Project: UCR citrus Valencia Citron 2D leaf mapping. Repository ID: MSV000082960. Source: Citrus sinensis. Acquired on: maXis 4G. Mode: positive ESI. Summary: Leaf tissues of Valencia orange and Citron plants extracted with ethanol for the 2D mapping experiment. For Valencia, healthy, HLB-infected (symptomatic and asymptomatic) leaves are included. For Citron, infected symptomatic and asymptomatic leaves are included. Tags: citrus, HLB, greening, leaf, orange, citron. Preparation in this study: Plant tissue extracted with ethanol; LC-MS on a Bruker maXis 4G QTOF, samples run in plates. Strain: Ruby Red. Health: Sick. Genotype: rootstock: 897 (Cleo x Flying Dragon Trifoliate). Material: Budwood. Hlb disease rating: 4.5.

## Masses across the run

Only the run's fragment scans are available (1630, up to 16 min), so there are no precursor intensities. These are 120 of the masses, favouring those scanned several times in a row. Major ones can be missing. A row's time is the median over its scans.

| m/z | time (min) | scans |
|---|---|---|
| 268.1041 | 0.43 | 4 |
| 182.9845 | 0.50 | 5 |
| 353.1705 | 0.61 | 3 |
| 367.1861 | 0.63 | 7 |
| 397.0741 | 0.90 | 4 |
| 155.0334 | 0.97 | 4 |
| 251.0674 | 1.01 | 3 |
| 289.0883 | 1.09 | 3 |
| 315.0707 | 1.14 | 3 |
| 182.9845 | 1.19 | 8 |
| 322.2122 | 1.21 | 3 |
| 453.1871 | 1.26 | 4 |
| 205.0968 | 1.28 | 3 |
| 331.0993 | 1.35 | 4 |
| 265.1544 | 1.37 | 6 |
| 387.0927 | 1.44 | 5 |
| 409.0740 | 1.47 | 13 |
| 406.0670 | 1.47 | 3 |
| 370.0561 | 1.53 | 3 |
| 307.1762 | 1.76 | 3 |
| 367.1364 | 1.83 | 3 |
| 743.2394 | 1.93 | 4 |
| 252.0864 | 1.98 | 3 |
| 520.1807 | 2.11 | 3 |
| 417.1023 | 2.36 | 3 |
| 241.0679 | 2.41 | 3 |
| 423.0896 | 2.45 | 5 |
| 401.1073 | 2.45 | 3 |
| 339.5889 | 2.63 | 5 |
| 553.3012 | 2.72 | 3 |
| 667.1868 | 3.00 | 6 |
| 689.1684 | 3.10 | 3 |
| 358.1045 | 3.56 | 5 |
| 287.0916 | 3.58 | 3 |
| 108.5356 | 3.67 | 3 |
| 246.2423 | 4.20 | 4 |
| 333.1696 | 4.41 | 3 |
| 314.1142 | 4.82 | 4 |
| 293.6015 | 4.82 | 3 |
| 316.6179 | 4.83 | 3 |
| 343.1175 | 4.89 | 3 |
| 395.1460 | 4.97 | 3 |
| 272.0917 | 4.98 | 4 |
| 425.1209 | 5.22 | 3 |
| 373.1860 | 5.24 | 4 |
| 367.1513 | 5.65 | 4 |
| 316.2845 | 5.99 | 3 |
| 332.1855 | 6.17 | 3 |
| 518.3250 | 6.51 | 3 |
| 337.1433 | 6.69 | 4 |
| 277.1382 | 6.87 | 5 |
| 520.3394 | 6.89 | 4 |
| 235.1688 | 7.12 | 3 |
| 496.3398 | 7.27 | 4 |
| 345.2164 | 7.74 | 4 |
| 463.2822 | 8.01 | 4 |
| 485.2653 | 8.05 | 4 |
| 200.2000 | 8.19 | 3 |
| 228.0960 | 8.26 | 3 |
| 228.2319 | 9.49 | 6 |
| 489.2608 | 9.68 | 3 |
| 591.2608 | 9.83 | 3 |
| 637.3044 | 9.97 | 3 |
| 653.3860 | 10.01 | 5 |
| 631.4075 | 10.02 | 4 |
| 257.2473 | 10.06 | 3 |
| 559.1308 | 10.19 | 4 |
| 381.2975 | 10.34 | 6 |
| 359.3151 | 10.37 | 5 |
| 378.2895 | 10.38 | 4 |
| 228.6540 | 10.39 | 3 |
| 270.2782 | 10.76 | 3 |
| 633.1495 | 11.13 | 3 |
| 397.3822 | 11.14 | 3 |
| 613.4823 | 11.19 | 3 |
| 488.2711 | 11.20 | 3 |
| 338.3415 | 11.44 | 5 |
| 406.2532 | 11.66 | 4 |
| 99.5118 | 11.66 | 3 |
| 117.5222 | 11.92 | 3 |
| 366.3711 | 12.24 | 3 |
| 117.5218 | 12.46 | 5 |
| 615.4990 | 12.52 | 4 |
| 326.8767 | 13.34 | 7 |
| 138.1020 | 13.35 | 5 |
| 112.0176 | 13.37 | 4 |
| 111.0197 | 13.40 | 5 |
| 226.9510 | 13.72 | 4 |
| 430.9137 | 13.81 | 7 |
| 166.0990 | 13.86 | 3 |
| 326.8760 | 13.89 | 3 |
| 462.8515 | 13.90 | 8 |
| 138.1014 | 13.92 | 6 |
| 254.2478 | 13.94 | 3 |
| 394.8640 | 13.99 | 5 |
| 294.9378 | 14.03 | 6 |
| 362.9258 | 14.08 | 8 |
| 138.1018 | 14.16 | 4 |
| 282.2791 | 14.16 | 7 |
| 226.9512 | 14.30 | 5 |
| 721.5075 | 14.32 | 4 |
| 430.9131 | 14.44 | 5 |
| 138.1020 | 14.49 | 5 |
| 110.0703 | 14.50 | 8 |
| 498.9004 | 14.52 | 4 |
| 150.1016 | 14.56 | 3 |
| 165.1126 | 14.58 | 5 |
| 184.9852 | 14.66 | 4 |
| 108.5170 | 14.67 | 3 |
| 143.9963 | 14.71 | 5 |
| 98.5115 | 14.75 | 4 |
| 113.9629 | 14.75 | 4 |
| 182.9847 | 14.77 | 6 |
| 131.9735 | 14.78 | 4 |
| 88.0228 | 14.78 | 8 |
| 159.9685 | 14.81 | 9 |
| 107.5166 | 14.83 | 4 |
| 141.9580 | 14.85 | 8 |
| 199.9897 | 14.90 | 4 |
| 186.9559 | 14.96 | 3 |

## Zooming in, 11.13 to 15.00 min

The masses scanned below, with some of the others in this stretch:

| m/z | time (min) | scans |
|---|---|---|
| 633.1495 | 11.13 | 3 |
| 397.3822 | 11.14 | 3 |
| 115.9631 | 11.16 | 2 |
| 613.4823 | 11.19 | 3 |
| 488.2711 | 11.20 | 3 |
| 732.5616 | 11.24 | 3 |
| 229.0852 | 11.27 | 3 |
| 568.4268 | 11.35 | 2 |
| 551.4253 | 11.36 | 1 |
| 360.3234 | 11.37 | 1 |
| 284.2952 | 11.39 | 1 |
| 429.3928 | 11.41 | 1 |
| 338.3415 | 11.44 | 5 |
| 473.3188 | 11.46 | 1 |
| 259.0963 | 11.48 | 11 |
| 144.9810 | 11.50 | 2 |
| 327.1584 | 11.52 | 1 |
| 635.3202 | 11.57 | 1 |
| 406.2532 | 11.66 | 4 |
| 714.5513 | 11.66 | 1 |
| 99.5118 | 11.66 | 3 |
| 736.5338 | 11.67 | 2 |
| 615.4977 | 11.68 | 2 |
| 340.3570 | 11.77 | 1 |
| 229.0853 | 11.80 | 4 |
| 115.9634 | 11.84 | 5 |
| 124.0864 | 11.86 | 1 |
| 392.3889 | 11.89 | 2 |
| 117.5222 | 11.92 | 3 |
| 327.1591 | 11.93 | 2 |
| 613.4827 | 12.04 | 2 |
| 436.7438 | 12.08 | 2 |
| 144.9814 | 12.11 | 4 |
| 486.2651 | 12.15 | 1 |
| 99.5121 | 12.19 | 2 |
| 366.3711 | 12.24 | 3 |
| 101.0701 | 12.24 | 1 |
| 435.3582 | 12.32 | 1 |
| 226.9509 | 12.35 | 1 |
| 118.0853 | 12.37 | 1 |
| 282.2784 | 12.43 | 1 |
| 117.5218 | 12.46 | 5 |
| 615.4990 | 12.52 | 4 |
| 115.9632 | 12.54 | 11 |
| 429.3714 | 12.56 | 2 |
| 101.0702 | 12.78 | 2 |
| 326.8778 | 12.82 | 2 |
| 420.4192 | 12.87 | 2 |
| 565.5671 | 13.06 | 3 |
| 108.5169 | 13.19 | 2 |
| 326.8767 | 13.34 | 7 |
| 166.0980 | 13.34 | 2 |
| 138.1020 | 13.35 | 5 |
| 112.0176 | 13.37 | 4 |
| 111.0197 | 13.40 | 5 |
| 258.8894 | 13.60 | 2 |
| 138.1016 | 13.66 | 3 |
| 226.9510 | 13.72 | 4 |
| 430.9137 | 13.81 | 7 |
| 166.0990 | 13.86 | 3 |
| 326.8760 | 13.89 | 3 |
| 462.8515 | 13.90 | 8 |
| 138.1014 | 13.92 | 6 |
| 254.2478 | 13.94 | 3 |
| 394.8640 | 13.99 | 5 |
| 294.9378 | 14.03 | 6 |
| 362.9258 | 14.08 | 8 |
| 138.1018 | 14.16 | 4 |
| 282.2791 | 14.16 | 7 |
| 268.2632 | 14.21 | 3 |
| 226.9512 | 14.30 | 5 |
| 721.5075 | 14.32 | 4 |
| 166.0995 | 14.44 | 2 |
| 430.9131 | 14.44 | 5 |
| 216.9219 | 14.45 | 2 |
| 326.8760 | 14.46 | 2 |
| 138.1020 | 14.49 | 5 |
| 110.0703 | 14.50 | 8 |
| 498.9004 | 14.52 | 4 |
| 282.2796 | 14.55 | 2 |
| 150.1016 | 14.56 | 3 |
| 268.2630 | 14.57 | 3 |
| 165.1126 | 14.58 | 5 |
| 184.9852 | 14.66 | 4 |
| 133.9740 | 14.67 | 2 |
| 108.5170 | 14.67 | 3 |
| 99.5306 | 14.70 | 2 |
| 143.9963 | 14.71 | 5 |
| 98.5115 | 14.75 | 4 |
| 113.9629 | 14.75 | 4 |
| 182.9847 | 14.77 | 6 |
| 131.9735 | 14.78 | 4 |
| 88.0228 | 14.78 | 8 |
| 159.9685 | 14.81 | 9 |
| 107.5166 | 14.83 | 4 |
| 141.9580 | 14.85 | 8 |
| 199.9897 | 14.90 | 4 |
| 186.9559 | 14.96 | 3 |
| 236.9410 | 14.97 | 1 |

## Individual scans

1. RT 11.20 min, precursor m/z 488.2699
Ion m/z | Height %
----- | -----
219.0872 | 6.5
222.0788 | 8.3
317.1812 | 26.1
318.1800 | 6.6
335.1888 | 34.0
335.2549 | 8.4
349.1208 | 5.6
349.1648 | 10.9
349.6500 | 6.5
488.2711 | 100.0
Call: No confident formula. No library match.

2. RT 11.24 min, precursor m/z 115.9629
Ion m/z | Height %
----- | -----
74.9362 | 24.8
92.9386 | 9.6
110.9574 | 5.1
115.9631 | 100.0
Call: Reads as inorganic or metal-containing ion. This scan alone may not settle the call.

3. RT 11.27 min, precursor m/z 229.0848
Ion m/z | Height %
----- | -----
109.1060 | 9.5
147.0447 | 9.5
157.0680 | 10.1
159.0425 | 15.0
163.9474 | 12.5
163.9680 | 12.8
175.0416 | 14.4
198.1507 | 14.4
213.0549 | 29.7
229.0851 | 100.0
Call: Ion formula probably C14H13O3+.

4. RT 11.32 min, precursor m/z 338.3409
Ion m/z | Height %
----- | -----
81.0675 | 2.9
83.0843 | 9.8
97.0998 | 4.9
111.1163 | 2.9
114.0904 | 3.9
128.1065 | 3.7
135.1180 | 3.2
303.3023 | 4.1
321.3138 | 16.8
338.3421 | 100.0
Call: Precursor loses NH3 to 321.3138, H2O + NH3 to 303.3023. A weak lead: FA 22:1 amide, C22H43NO, [M+H]+.

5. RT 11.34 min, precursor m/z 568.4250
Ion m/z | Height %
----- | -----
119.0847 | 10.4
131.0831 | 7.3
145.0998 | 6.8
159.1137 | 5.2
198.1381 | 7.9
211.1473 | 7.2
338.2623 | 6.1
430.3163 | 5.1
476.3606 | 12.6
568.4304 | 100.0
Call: No confident formula. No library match.

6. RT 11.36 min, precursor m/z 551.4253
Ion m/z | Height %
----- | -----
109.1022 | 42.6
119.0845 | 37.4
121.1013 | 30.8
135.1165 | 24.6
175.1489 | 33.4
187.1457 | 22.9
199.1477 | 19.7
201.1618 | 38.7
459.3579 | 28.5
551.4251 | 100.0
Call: Composition C40H55O+; not identified further. This scan alone may not settle the call.

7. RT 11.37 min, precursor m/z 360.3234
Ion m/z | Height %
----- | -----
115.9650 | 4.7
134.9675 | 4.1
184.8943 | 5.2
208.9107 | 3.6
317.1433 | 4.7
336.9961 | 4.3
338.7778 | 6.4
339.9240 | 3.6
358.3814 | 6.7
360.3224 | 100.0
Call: Appears at about the same time as scan 4, and together they fit one molecule, C22H43NO, as [M+H]+ there and [M+Na]+ here. The ion is then C22H43NNaO+.

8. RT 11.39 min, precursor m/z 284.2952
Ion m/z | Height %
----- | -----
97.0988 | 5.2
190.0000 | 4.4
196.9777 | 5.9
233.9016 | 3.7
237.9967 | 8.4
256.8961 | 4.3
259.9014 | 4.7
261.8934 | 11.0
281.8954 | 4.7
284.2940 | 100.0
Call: Ion formula probably C18H38NO+.

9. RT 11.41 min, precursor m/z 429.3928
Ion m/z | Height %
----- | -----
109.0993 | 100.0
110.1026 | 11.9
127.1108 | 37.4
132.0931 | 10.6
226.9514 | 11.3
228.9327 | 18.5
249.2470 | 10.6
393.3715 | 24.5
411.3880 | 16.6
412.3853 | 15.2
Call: Precursor loses 2 H2O to 393.3715. Ion formula probably C26H53O4+.

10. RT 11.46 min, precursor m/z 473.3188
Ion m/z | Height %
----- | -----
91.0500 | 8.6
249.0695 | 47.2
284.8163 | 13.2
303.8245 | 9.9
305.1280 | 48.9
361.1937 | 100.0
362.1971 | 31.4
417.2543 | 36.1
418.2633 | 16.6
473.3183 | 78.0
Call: Precursor loses C4H8 to 417.2543. Ion C29H46O3P+, likely [M+H]+ of C29H45O3P; structure open.
Candidates for C29H45O3P [M+H]+, with the chance of each:
  CC(C)(C)c1ccc(OP(C)(=O)Oc2ccc(C(C)(C)C)cc2C(C)(C)C)c(C(C)(C)C)c1 (0.25)
  bis(2,4-ditert-butylphenyl) methyl phosphite, COP(Oc1ccc(C(C)(C)C)cc1C(C)(C)C)Oc1ccc(C(C)(C)C)cc1C(C)(C)C (0.14)
  Cc1cc(C(C)(C)C)c(OP(O)Oc2ccc(C(C)(C)C)cc2C(C)(C)C)c(C(C)(C)C)c1 (0.11)
  other (0.50)

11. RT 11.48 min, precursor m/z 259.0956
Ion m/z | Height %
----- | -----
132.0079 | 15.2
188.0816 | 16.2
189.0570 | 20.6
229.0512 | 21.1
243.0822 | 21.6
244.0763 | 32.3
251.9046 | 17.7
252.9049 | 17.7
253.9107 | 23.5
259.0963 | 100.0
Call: Composition C15H15O4+; not identified further. This scan alone may not settle the call. Some main peaks are unassigned, so the spectrum may be mixed.

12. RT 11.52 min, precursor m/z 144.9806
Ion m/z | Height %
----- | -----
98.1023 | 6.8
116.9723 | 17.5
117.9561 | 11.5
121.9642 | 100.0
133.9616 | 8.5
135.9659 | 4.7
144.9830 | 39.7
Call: Reads as inorganic or metal-containing ion.

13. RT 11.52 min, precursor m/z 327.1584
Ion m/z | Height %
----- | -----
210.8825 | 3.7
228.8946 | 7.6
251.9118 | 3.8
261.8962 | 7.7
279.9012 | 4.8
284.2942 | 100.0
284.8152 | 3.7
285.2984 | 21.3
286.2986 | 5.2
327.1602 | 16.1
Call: Ion formula probably C20H23O4+. Some main peaks are unassigned, so the spectrum may be mixed.

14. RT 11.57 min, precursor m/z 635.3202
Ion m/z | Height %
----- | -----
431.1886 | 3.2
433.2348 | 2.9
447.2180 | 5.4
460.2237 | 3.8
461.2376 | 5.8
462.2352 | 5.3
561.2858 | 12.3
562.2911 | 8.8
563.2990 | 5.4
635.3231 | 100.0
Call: No confident formula. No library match.

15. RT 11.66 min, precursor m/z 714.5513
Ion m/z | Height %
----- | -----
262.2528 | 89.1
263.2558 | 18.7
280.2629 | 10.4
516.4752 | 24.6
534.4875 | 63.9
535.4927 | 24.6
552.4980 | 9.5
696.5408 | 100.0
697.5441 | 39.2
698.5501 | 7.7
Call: Precursor loses H2O to 696.5408, C6H12O6 to 534.4875. A weak lead: HexCer 34:2;O3, C40H75NO9, [M+H]+.

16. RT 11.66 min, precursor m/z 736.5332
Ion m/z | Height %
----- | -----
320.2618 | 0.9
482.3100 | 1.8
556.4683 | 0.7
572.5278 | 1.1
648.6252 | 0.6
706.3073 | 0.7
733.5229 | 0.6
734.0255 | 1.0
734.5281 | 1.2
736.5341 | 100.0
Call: Appears at about the same time as scan 15, and the two masses fit one molecule, C40H75NO9, as [M+H]+ there and [M+Na]+ here. The ion is then C40H75NNaO9+.

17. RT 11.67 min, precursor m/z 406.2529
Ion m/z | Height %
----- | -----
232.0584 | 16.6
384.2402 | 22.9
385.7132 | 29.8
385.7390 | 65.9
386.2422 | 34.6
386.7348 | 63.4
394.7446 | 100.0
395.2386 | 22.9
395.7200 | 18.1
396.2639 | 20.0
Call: Precursor loses HF to 386.2422. No confident formula. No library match.

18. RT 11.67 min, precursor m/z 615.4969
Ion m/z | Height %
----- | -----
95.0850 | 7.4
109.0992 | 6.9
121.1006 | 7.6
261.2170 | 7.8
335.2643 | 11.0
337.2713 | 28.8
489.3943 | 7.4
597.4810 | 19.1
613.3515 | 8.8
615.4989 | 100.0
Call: Precursor loses H2O to 597.4810. Ion C39H67O5+, likely [M+H]+ of C39H66O5; structure open.

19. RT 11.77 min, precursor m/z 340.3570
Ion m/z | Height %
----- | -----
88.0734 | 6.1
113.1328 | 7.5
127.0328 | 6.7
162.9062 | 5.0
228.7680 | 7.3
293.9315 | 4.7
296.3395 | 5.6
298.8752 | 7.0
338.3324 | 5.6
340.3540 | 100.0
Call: Ion formula probably C22H46NO+. This scan alone may not settle the call.

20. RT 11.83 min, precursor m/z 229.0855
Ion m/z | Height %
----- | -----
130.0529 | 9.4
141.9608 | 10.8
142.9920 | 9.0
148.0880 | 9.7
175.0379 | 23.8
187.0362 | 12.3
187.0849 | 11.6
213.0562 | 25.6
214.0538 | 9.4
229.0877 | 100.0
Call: Precursor loses C3H6 to 187.0362. No confident formula. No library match.

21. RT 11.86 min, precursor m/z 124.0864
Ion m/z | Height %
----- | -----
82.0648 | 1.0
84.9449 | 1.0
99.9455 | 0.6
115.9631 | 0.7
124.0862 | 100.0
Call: Ion C6H10N3+, likely [M+H]+ of C6H9N3; structure open.

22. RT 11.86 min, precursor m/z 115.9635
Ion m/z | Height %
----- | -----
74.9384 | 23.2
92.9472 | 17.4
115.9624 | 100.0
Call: Reads as inorganic or metal-containing ion. This scan alone may not settle the call.

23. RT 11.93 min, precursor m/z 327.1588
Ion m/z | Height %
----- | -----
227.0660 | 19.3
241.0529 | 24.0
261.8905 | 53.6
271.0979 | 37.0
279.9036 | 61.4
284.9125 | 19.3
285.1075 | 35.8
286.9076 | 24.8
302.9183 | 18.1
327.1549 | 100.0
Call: Composition C20H23O4+; not identified further. This scan alone may not settle the call. Some main peaks are unassigned, so the spectrum may be mixed.

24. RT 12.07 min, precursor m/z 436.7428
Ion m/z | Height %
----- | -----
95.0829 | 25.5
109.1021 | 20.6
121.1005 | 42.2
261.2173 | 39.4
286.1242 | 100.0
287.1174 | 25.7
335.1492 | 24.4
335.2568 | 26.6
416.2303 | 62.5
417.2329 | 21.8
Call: Fragments with one fitting formula: 121.1005 C9H13+, 109.1021 C8H13+. No confident formula. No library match.

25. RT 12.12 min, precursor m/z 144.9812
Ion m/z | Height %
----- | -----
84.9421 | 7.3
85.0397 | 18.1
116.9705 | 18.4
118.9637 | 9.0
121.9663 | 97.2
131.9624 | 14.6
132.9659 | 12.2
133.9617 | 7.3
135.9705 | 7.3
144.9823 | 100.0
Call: Reads as inorganic or metal-containing ion.

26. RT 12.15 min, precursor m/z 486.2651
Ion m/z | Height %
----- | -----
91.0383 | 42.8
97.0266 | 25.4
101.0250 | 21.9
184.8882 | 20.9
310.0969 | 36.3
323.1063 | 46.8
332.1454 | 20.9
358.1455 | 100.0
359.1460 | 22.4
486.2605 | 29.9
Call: Fragments with one fitting formula: 91.0383 C3H7O3+. No confident formula. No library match.

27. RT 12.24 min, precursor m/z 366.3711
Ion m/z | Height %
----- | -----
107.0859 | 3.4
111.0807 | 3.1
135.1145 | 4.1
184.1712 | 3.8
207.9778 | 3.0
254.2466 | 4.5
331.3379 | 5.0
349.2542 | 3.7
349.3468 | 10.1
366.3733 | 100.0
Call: Composition C24H48NO+; not identified further. This scan alone may not settle the call.

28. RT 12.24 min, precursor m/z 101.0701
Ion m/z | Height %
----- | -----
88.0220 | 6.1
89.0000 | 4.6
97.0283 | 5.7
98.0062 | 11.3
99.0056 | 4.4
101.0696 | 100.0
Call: Ion formula probably C4H9N2O+. This scan alone may not settle the call.

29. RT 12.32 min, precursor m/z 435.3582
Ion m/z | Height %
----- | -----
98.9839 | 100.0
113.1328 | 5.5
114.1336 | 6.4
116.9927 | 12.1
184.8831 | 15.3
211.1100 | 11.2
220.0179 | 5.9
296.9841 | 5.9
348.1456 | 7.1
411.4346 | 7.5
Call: [M+H]+ of C24H51O4P; best candidate, uncertain: Tris(2-ethylhexyl)phosphate, CCCCC(CC)COP(=O)(OCC(CC)CCCC)OCC(CC)CCCC.
Candidates for C24H51O4P [M+H]+, with the chance of each:
  Tris(2-ethylhexyl)phosphate, CCCCC(CC)COP(=O)(OCC(CC)CCCC)OCC(CC)CCCC (0.60)
  trioctyl phosphate, CCCCCCCCOP(=O)(OCCCCCCCC)OCCCCCCCC (0.08)
  other (0.32)

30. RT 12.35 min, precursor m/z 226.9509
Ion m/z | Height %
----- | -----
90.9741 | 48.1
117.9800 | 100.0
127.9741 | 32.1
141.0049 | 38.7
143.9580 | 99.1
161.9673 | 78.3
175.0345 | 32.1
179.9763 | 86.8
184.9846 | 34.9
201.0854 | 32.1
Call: Reads as salt cluster ion. This scan alone may not settle the call.

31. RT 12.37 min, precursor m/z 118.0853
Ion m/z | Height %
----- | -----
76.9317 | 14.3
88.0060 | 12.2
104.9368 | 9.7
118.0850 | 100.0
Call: Ion formula probably C5H12NO2+. This scan alone may not settle the call.

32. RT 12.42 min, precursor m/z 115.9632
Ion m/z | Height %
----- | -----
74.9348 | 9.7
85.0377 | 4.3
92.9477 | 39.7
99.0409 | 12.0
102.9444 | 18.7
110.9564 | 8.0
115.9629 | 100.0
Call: Reads as inorganic or metal-containing ion. This scan alone may not settle the call.

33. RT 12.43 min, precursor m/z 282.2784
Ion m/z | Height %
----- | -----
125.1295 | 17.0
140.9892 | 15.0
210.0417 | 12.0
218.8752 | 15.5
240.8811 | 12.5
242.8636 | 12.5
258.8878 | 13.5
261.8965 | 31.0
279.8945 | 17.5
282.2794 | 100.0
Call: Ion formula probably C18H36NO+. This scan alone may not settle the call. Some main peaks are unassigned, so the spectrum may be mixed.

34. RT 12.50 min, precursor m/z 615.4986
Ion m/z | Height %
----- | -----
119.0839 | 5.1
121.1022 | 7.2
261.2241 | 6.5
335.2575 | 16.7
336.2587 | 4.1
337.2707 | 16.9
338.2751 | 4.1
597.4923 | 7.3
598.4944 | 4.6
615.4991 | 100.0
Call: Ion C39H67O5+, likely [M+H]+ of C39H66O5; structure open.

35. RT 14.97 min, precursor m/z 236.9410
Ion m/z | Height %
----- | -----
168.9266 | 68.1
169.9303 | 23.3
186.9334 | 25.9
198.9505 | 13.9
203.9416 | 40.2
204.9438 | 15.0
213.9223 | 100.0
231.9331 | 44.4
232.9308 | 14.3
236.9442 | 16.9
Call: Reads as inorganic or metal-containing ion. This scan alone may not settle the call.

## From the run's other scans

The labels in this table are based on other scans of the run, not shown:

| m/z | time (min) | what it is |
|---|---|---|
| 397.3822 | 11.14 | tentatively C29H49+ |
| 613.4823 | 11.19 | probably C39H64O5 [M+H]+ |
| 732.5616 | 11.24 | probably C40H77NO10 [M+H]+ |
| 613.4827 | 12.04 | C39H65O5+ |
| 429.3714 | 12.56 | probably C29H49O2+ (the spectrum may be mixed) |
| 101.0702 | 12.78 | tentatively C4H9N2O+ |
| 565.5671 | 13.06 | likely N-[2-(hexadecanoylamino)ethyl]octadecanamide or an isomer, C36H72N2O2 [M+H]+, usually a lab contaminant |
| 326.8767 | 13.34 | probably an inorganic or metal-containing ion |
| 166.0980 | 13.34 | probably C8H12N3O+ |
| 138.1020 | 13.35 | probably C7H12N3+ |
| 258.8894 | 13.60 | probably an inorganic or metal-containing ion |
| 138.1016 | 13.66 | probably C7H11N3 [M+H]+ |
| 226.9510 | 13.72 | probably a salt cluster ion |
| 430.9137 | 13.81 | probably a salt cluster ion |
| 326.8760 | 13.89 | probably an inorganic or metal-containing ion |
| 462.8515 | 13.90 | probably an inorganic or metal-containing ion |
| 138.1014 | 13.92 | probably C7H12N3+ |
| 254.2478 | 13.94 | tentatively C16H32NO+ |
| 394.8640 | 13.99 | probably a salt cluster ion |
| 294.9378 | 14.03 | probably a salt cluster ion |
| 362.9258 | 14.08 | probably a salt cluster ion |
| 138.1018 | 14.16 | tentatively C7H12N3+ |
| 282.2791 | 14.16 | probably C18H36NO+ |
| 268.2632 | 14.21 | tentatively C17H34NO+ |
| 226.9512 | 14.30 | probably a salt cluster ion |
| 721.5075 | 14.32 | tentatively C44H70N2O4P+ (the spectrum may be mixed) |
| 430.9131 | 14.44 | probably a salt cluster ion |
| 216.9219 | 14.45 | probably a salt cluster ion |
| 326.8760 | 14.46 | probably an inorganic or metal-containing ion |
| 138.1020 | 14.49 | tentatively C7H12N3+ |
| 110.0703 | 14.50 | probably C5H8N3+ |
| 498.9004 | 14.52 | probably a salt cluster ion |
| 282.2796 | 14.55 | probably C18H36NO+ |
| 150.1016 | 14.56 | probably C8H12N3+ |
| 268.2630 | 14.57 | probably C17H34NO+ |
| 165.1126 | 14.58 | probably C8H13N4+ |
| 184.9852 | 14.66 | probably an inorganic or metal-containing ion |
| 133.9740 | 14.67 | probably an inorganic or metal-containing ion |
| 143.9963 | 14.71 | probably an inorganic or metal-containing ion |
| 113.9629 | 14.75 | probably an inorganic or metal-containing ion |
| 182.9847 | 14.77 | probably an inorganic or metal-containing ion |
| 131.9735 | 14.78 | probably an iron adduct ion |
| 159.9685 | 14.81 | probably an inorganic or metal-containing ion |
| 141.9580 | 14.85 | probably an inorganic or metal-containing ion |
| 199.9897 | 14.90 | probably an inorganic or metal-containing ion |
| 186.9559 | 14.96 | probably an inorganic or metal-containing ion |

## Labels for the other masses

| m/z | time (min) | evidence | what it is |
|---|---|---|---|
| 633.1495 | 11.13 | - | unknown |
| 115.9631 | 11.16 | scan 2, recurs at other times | probably an inorganic or metal-containing ion (perhaps background, or a peak's tail) |
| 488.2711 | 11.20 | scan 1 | unknown |
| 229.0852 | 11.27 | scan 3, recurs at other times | tentatively C14H13O3+ (perhaps background, or a peak's tail) |
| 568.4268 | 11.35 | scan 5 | unknown |
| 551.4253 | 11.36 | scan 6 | probably C40H55O+ |
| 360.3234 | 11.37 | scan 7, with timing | probably [M+Na]+ of the molecule that gives 338.3415 (tentatively FA 22:1 amide), usually a lab contaminant |
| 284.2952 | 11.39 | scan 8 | tentatively C18H38NO+ |
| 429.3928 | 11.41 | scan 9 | tentatively C26H53O4+ |
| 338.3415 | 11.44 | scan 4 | tentatively FA 22:1 amide, C22H43NO [M+H]+, usually a lab contaminant |
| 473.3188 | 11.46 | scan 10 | probably C29H45O3P [M+H]+ |
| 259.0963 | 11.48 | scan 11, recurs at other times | probably C15H15O4+ (the spectrum may be mixed) (perhaps background, or a peak's tail) |
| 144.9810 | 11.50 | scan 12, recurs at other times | probably an inorganic or metal-containing ion (perhaps background, or a peak's tail) |
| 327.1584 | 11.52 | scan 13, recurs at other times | tentatively C20H23O4+ (the spectrum may be mixed) (perhaps background, or a peak's tail) |
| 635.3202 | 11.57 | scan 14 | unknown |
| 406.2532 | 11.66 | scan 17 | unknown |
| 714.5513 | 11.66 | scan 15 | tentatively HexCer 34:2;O3, C40H75NO9 [M+H]+ |
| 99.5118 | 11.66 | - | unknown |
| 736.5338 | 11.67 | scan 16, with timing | probably [M+Na]+ of the molecule that gives 714.5513 (tentatively HexCer 34:2;O3) |
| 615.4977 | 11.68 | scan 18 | probably C39H66O5 [M+H]+ |
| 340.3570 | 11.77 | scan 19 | tentatively C22H46NO+ |
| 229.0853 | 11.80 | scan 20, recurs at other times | unknown (perhaps background, or a peak's tail) |
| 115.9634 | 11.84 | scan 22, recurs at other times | probably an inorganic or metal-containing ion (perhaps background, or a peak's tail) |
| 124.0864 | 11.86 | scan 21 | probably C6H9N3 [M+H]+ |
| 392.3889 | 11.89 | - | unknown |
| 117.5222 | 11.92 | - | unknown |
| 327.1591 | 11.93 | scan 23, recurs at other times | probably C20H23O4+ (the spectrum may be mixed) (perhaps background, or a peak's tail) |
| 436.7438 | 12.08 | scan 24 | unknown |
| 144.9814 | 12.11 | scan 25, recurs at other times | probably an inorganic or metal-containing ion (perhaps background, or a peak's tail) |
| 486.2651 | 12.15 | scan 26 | unknown |
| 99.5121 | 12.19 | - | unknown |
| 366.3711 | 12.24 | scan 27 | probably C24H48NO+ |
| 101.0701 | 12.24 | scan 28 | tentatively C4H9N2O+ |
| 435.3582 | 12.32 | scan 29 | tentatively Tris(2-ethylhexyl)phosphate, C24H51O4P [M+H]+, usually a lab contaminant |
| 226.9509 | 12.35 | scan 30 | probably a salt cluster ion |
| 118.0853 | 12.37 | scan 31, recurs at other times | tentatively C5H12NO2+ (perhaps background, or a peak's tail) |
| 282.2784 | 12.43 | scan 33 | tentatively C18H36NO+ (the spectrum may be mixed) |
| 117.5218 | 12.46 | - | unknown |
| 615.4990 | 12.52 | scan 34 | probably C39H66O5 [M+H]+ |
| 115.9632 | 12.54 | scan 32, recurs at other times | probably an inorganic or metal-containing ion (perhaps background, or a peak's tail) |
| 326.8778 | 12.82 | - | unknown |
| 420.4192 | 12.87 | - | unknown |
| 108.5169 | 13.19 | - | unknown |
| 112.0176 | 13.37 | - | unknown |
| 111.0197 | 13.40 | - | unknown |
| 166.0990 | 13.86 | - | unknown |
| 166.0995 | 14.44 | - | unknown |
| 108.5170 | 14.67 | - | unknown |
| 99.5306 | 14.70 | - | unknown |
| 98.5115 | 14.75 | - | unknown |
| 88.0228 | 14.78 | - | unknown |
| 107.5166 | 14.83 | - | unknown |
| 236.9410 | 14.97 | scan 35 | probably an inorganic or metal-containing ion |

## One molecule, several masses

- At 11.44 min, 2 masses probably come from one molecule, tentatively FA 22:1 amide (C22H43NO), usually a lab contaminant: 338.3415 [M+H]+ and 360.3234 [M+Na]+.
- At 11.66 min, 2 masses probably come from one molecule, tentatively HexCer 34:2;O3 (C40H75NO9): 714.5513 [M+H]+ and 736.5338 [M+Na]+.